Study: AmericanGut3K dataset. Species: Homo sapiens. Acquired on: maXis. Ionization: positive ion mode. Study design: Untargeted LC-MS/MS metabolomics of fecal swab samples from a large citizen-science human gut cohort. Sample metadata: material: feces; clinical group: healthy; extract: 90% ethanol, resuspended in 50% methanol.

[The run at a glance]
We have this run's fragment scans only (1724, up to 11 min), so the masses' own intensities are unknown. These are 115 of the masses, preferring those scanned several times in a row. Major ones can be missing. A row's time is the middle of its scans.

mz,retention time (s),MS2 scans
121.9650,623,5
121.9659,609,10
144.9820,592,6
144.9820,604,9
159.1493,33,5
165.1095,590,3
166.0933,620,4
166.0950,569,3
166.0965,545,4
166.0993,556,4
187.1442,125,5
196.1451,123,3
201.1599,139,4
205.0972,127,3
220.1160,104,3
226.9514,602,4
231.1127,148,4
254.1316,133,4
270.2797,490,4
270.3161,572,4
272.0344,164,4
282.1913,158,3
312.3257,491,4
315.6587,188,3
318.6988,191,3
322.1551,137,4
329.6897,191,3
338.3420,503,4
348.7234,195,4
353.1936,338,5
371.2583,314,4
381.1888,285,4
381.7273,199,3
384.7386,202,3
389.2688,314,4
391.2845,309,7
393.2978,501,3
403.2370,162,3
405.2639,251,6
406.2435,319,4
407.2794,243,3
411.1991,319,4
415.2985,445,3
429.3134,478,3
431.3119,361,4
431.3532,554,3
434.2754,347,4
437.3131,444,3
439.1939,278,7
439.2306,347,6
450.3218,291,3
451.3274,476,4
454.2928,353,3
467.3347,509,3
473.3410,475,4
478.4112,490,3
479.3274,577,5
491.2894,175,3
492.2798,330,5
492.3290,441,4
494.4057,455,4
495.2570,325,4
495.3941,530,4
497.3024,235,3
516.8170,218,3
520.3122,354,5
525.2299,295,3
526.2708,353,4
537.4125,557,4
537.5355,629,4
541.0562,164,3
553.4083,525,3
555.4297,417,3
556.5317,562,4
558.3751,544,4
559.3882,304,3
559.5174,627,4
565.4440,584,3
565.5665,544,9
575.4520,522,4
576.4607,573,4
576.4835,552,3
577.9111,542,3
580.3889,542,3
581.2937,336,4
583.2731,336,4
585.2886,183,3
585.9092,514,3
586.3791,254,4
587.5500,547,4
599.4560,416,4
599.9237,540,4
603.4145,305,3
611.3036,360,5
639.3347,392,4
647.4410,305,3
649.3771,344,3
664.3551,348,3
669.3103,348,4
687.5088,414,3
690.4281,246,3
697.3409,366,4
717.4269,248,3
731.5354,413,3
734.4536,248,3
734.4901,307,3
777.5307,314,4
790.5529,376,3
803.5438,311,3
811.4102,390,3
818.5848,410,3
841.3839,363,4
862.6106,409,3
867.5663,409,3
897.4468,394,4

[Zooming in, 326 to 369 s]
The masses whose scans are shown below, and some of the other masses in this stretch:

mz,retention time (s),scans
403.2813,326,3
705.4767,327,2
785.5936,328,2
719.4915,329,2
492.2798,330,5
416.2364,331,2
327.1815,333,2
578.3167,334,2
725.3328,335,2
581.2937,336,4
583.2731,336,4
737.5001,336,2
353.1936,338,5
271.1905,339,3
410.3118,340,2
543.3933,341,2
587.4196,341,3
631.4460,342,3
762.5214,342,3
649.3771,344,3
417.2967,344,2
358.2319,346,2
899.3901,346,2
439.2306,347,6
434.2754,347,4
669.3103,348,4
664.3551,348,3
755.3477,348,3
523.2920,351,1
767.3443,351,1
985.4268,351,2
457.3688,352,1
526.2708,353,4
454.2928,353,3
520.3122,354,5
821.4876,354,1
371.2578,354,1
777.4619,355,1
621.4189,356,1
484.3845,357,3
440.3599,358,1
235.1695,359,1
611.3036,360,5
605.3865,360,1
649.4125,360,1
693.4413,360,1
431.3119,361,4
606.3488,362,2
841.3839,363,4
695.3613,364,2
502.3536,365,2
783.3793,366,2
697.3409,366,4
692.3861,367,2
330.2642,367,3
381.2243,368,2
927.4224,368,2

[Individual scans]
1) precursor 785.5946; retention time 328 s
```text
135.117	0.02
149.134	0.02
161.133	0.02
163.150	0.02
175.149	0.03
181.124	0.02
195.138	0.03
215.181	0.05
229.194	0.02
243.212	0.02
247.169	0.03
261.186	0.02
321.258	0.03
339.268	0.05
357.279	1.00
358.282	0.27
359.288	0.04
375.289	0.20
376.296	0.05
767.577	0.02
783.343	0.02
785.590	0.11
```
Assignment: Composition C48H81O8+; not identified further. Class: Steroids and steroid derivatives.
Peaks:
- 785.590 C48H81O8+ (precursor)
- 375.289 C24H39O3+
- 357.279 C24H37O2+
- 339.268 C24H35O+

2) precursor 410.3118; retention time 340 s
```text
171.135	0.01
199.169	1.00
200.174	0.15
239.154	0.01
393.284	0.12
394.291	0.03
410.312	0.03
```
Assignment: Ion C20H44NO7+, likely [M+NH4]+ of C20H40O7; structure open. Class: Fatty Acyls.
Peaks:
- 410.312 C20H44NO7+ (precursor)
- 393.284 C20H41O7+ loss of NH3
- 199.169 C12H23O2+
Structure candidates for C20H40O7 [M+NH4]+, most likely first:
- CCCCCCCCCC(=O)OCCOCCOCCOCCOCCO: 0.41
- something else: 0.59

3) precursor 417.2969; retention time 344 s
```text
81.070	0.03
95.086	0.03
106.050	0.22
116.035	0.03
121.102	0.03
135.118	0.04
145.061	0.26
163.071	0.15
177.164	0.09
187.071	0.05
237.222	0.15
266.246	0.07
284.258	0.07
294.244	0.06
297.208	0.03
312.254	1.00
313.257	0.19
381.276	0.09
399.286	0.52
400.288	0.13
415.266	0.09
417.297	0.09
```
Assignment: Ion C21H41N2O6+, likely [M+H]+ of C21H40N2O6; structure open. Class: Carboxylic acids and derivatives.
Peaks:
- 417.297 C21H41N2O6+ (precursor)
- 399.286 C21H39N2O5+ loss of H2O
- 381.276 C21H37N2O4+ loss of 2 H2O
- 312.254 C18H34NO3+ loss of C3H7NO3
- 294.244 C18H32NO2+ loss of C3H9NO4
- 284.258 C17H34NO2+ loss of C4H7NO4
- 187.071 C7H11N2O4+
- 177.164 C13H21+
- 163.071 C5H11N2O4+
- 145.061 C5H9N2O3+
- 135.118 C10H15+
- 106.050 C3H8NO3+
Structure candidates for C21H40N2O6 [M+H]+, most likely first:
- CCCCCCCCCCCCCC(O)CC(=O)NCC(=O)NC(CO)C(=O)O (in silico): 0.20
- CC(C)CCCCCCCCCCC(O)CC(=O)NCC(=O)NC(CO)C(=O)O (in silico): 0.04
- something else: 0.76

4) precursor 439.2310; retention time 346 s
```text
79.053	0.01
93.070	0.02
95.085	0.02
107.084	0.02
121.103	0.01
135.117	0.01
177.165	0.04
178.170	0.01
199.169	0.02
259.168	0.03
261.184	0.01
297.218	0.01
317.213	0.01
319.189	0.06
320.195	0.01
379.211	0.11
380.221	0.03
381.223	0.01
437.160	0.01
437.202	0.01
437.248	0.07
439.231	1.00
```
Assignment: Ion C21H36NaO8+, likely [M+Na]+ of C21H36O8; structure open. Class: Carboxylic acids and derivatives.
Peaks:
- 439.231 C21H36NaO8+ (precursor)
- 297.218 C19H30NaO+ loss of C2H6O7
- 261.184 C17H25O2+
- 199.169 C12H23O2+
- 135.117 C10H15+
- 95.085 C7H11+
- 93.070 C7H9+

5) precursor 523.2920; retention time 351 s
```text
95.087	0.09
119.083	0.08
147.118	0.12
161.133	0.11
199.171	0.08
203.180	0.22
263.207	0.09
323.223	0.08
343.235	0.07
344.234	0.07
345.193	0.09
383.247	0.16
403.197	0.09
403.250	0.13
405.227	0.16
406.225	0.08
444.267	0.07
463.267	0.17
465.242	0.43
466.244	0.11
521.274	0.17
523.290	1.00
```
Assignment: Ion formula probably C28H43O9+. This scan alone may not settle the call.

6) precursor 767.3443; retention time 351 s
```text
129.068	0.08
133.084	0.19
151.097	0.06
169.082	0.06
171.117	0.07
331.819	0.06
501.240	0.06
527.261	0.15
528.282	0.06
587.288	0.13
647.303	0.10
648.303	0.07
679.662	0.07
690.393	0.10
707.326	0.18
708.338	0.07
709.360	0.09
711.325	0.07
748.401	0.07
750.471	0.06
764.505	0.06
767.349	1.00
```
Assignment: Ion formula probably C36H56NaO16+. This scan alone may not settle the call.

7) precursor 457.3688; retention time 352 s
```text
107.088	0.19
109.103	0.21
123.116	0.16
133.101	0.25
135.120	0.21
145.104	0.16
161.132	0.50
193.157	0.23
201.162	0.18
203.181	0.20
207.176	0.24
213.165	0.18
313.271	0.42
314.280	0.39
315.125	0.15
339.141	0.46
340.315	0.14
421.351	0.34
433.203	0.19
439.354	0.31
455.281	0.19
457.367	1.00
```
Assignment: Ion formula probably C30H49O3+.

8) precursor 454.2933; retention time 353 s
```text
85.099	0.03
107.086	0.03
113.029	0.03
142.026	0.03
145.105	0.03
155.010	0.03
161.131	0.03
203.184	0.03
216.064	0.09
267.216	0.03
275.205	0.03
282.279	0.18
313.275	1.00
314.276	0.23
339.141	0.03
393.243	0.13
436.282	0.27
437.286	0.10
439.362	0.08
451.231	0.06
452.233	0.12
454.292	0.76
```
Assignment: Lipid: LPE 16:0 (C21H44NO7P, [M+H]+).
Peaks:
- 454.292 C21H45NO7P+ (precursor)
- 436.282 C21H43NO6P+ loss of H2O
- 313.275 C19H37O3+ loss of C2H8NO4P
- 282.279 C18H36NO+ loss of C3H9O6P

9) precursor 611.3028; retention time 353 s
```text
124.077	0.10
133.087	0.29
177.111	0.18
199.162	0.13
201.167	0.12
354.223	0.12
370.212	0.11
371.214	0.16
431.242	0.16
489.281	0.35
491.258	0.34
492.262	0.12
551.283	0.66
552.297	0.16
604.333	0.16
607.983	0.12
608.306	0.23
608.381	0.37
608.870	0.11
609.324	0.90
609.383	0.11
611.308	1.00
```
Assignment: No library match. Formula: undetermined. Precursor loses C2H4O2 to 551.283.

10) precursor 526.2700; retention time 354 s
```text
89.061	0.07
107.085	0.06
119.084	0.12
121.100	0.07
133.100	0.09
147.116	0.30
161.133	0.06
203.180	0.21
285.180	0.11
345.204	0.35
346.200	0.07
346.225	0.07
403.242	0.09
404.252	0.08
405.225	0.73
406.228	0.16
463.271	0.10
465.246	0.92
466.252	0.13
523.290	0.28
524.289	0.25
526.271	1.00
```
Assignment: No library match. Formula: undetermined. Fragments with one fitting formula: 161.133 C12H17+, 147.116 C11H15+, 107.085 C8H11+.

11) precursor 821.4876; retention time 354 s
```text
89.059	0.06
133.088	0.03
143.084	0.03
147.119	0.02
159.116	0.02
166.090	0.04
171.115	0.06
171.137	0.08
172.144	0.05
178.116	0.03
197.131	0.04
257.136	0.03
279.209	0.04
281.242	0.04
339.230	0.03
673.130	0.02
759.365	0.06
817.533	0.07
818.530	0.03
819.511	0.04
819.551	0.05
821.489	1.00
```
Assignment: Ion formula probably C39H74NaO16+. This ion alone may not settle the call.

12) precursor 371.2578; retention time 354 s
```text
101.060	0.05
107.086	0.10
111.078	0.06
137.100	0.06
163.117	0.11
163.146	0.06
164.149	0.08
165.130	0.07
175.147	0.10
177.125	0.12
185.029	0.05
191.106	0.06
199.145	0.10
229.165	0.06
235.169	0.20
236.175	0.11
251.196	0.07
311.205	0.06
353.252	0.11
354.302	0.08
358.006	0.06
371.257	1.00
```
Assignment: Composition C24H35O3+; not identified further.

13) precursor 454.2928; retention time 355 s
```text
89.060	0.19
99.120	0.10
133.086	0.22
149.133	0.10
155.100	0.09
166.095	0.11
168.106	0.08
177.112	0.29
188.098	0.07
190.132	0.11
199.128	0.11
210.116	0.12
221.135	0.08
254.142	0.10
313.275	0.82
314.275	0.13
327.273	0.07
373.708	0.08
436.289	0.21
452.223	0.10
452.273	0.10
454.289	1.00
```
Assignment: [M+H]+ of LPE 16:0, C21H44NO7P (rule-based lipid annotation). The spectrum gives chain length, not branching or attachment site.
Peaks:
- 454.289 C21H45NO7P+ (precursor)
- 313.275 C19H37O3+ loss of C2H8NO4P
- 149.133 C11H17+
- 89.060 C4H9O2+

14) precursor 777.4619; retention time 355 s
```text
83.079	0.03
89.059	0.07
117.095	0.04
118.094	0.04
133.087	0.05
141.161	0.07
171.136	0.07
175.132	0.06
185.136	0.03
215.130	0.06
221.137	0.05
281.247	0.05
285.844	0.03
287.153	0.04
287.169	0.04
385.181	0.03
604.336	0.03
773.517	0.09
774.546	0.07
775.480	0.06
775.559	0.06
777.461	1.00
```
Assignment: Ion formula probably C39H69O15+.

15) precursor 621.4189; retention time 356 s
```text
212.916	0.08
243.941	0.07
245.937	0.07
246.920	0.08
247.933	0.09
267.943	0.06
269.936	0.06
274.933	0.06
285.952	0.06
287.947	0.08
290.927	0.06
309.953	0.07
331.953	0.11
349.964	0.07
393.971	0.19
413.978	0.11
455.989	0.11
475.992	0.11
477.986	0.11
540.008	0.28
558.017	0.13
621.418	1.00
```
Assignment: Ion formula probably C30H62NaO11+. This ion alone may not settle the call. Some main peaks are unassigned, so the spectrum may be mixed.

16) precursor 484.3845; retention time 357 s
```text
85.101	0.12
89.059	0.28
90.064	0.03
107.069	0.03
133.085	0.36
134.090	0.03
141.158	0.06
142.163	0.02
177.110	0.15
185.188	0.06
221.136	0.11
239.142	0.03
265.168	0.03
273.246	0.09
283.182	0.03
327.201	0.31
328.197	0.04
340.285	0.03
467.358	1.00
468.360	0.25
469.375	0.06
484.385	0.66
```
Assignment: [M+NH4]+ of C24H50O8; a weak lead is CCCCCCCCCCOCCOCCOCCOCCOCCOCCOCCO or something close to it. Class: Organooxygen compounds.
Peaks:
- 484.385 C24H54NO8+ (precursor)
- 467.358 C24H51O8+ loss of NH3
- 327.201 C14H31O8+ loss of C10H23N
- 89.059 C4H9O2+
- 85.101 C6H13+

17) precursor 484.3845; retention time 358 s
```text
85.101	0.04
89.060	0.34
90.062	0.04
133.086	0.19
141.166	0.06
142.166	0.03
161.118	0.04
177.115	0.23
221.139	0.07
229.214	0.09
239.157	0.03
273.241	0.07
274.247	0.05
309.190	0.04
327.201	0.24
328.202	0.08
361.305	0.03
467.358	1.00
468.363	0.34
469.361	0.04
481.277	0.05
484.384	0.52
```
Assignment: Composition C24H54NO8+; not identified further. Class: Organooxygen compounds.
Peaks:
- 484.384 C24H54NO8+ (precursor)
- 467.358 C24H51O8+ loss of NH3
- 327.201 C14H31O8+ loss of C10H23N
- 221.139 C10H21O5+
- 89.060 C4H9O2+
- 85.101 C6H13+

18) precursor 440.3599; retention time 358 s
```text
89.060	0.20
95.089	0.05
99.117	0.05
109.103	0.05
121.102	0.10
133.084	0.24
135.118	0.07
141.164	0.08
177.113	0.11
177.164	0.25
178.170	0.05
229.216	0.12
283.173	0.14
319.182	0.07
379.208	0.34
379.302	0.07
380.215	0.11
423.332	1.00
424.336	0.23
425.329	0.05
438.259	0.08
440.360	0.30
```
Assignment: Ion formula probably C22H50NO7+. This scan alone may not settle the call.
Peaks:
- 440.360 C22H50NO7+ (precursor)
- 423.332 C22H47O7+ loss of NH3
- 229.216 C14H29O2+
- 177.164 C13H21+
- 141.164 C10H21+
- 135.118 C10H15+
- 121.102 C9H13+
- 99.117 C7H15+
- 89.060 C4H9O2+
Structure candidates for C22H46O7 [M+NH4]+, most likely first:
- CCCCCCCCCCOCCOCCOCCOCCOCCOCCO: 0.24
- CCCCCCC(CCC)OCCOCCOCCOCCOCCOCCO: 0.05
- something else: 0.71

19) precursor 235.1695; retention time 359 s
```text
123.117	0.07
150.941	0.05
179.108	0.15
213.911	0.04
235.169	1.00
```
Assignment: Ion C15H23O2+, likely [M+H]+ of C15H22O2; structure open. This scan alone may not settle the call.
Peaks:
- 235.169 C15H23O2+ (precursor)
- 179.108 C11H15O2+ loss of C4H8
- 123.117 C9H15+ loss of C6H8O2

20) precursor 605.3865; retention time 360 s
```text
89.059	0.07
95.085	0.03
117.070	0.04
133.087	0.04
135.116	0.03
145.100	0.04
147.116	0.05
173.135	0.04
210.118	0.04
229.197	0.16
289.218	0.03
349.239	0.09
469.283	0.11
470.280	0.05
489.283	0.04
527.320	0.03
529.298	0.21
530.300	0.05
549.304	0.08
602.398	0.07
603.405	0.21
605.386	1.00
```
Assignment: Ion formula probably C29H58NaO11+. This ion alone may not settle the call.

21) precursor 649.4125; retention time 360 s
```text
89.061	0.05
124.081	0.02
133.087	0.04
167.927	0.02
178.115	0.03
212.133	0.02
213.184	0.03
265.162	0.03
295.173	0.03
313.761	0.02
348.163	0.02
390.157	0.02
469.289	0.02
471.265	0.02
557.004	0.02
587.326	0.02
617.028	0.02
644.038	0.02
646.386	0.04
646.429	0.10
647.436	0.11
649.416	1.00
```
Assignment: Composition C31H62NaO12+; not identified further. This ion alone may not settle the call.

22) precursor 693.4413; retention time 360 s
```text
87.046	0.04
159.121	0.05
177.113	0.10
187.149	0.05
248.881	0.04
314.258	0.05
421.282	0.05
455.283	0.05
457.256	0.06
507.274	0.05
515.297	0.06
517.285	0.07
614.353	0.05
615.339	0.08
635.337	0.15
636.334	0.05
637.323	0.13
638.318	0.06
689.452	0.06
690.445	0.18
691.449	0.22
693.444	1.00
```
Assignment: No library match. Formula: undetermined.

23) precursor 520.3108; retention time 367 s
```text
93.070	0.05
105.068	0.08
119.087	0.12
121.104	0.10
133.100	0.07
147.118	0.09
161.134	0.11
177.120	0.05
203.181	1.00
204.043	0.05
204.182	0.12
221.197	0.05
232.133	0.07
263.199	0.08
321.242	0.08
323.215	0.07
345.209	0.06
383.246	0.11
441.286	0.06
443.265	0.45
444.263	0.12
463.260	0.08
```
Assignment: Composition C25H46NO10+; not identified further. This scan alone may not settle the call.

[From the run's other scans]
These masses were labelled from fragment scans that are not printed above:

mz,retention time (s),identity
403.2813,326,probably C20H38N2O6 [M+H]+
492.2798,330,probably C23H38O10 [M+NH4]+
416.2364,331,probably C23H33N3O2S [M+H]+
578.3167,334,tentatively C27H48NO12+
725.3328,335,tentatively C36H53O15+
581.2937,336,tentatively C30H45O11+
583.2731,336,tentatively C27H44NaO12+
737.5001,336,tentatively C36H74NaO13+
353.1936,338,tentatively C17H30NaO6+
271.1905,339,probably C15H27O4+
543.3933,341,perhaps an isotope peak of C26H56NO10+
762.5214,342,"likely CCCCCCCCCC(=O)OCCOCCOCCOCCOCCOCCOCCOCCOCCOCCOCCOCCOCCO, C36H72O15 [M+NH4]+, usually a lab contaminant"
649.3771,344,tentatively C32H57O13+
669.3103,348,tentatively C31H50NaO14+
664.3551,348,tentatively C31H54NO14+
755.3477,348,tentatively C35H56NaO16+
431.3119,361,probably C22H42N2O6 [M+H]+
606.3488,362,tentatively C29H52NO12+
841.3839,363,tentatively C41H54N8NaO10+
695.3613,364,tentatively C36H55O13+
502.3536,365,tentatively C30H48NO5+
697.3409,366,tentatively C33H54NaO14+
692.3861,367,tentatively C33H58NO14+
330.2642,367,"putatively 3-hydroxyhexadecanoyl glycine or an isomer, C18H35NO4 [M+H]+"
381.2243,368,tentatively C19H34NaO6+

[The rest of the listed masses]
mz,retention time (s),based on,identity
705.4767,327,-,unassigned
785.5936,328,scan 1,C48H81O8+
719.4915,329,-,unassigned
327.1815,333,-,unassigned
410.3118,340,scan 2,probably C20H40O7 [M+NH4]+
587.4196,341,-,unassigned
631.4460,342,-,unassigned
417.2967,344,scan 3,probably C21H40N2O6 [M+H]+
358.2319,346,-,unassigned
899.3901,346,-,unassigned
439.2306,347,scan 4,probably C21H36O8 [M+Na]+
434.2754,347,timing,probably [M+NH4]+ of the molecule that gives 439.2306 (C21H36O8)
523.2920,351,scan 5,tentatively C28H43O9+
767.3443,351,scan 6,tentatively C36H56NaO16+
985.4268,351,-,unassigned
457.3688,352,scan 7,tentatively C30H49O3+
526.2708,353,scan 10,unassigned
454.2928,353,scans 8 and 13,"LPE 16:0, C21H44NO7P [M+H]+"
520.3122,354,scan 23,probably C25H46NO10+
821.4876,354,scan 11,tentatively C39H74NaO16+
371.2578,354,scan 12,probably C24H35O3+
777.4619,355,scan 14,tentatively C39H69O15+
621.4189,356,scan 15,tentatively C30H62NaO11+ (the spectrum may be mixed)
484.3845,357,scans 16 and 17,"tentatively CCCCCCCCCCOCCOCCOCCOCCOCCOCCOCCO or an isomer, C24H50O8 [M+NH4]+, usually a lab contaminant"
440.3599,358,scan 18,tentatively C22H50NO7+
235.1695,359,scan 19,probably C15H22O2 [M+H]+
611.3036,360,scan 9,unassigned
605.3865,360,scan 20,tentatively C29H58NaO11+
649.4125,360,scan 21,probably C31H62NaO12+
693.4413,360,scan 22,unassigned
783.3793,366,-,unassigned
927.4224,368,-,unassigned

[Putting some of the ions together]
- At 347 s, 2 masses probably come from one molecule, C21H36O8: 439.2306 [M+Na]+ and 434.2754 [M+NH4]+.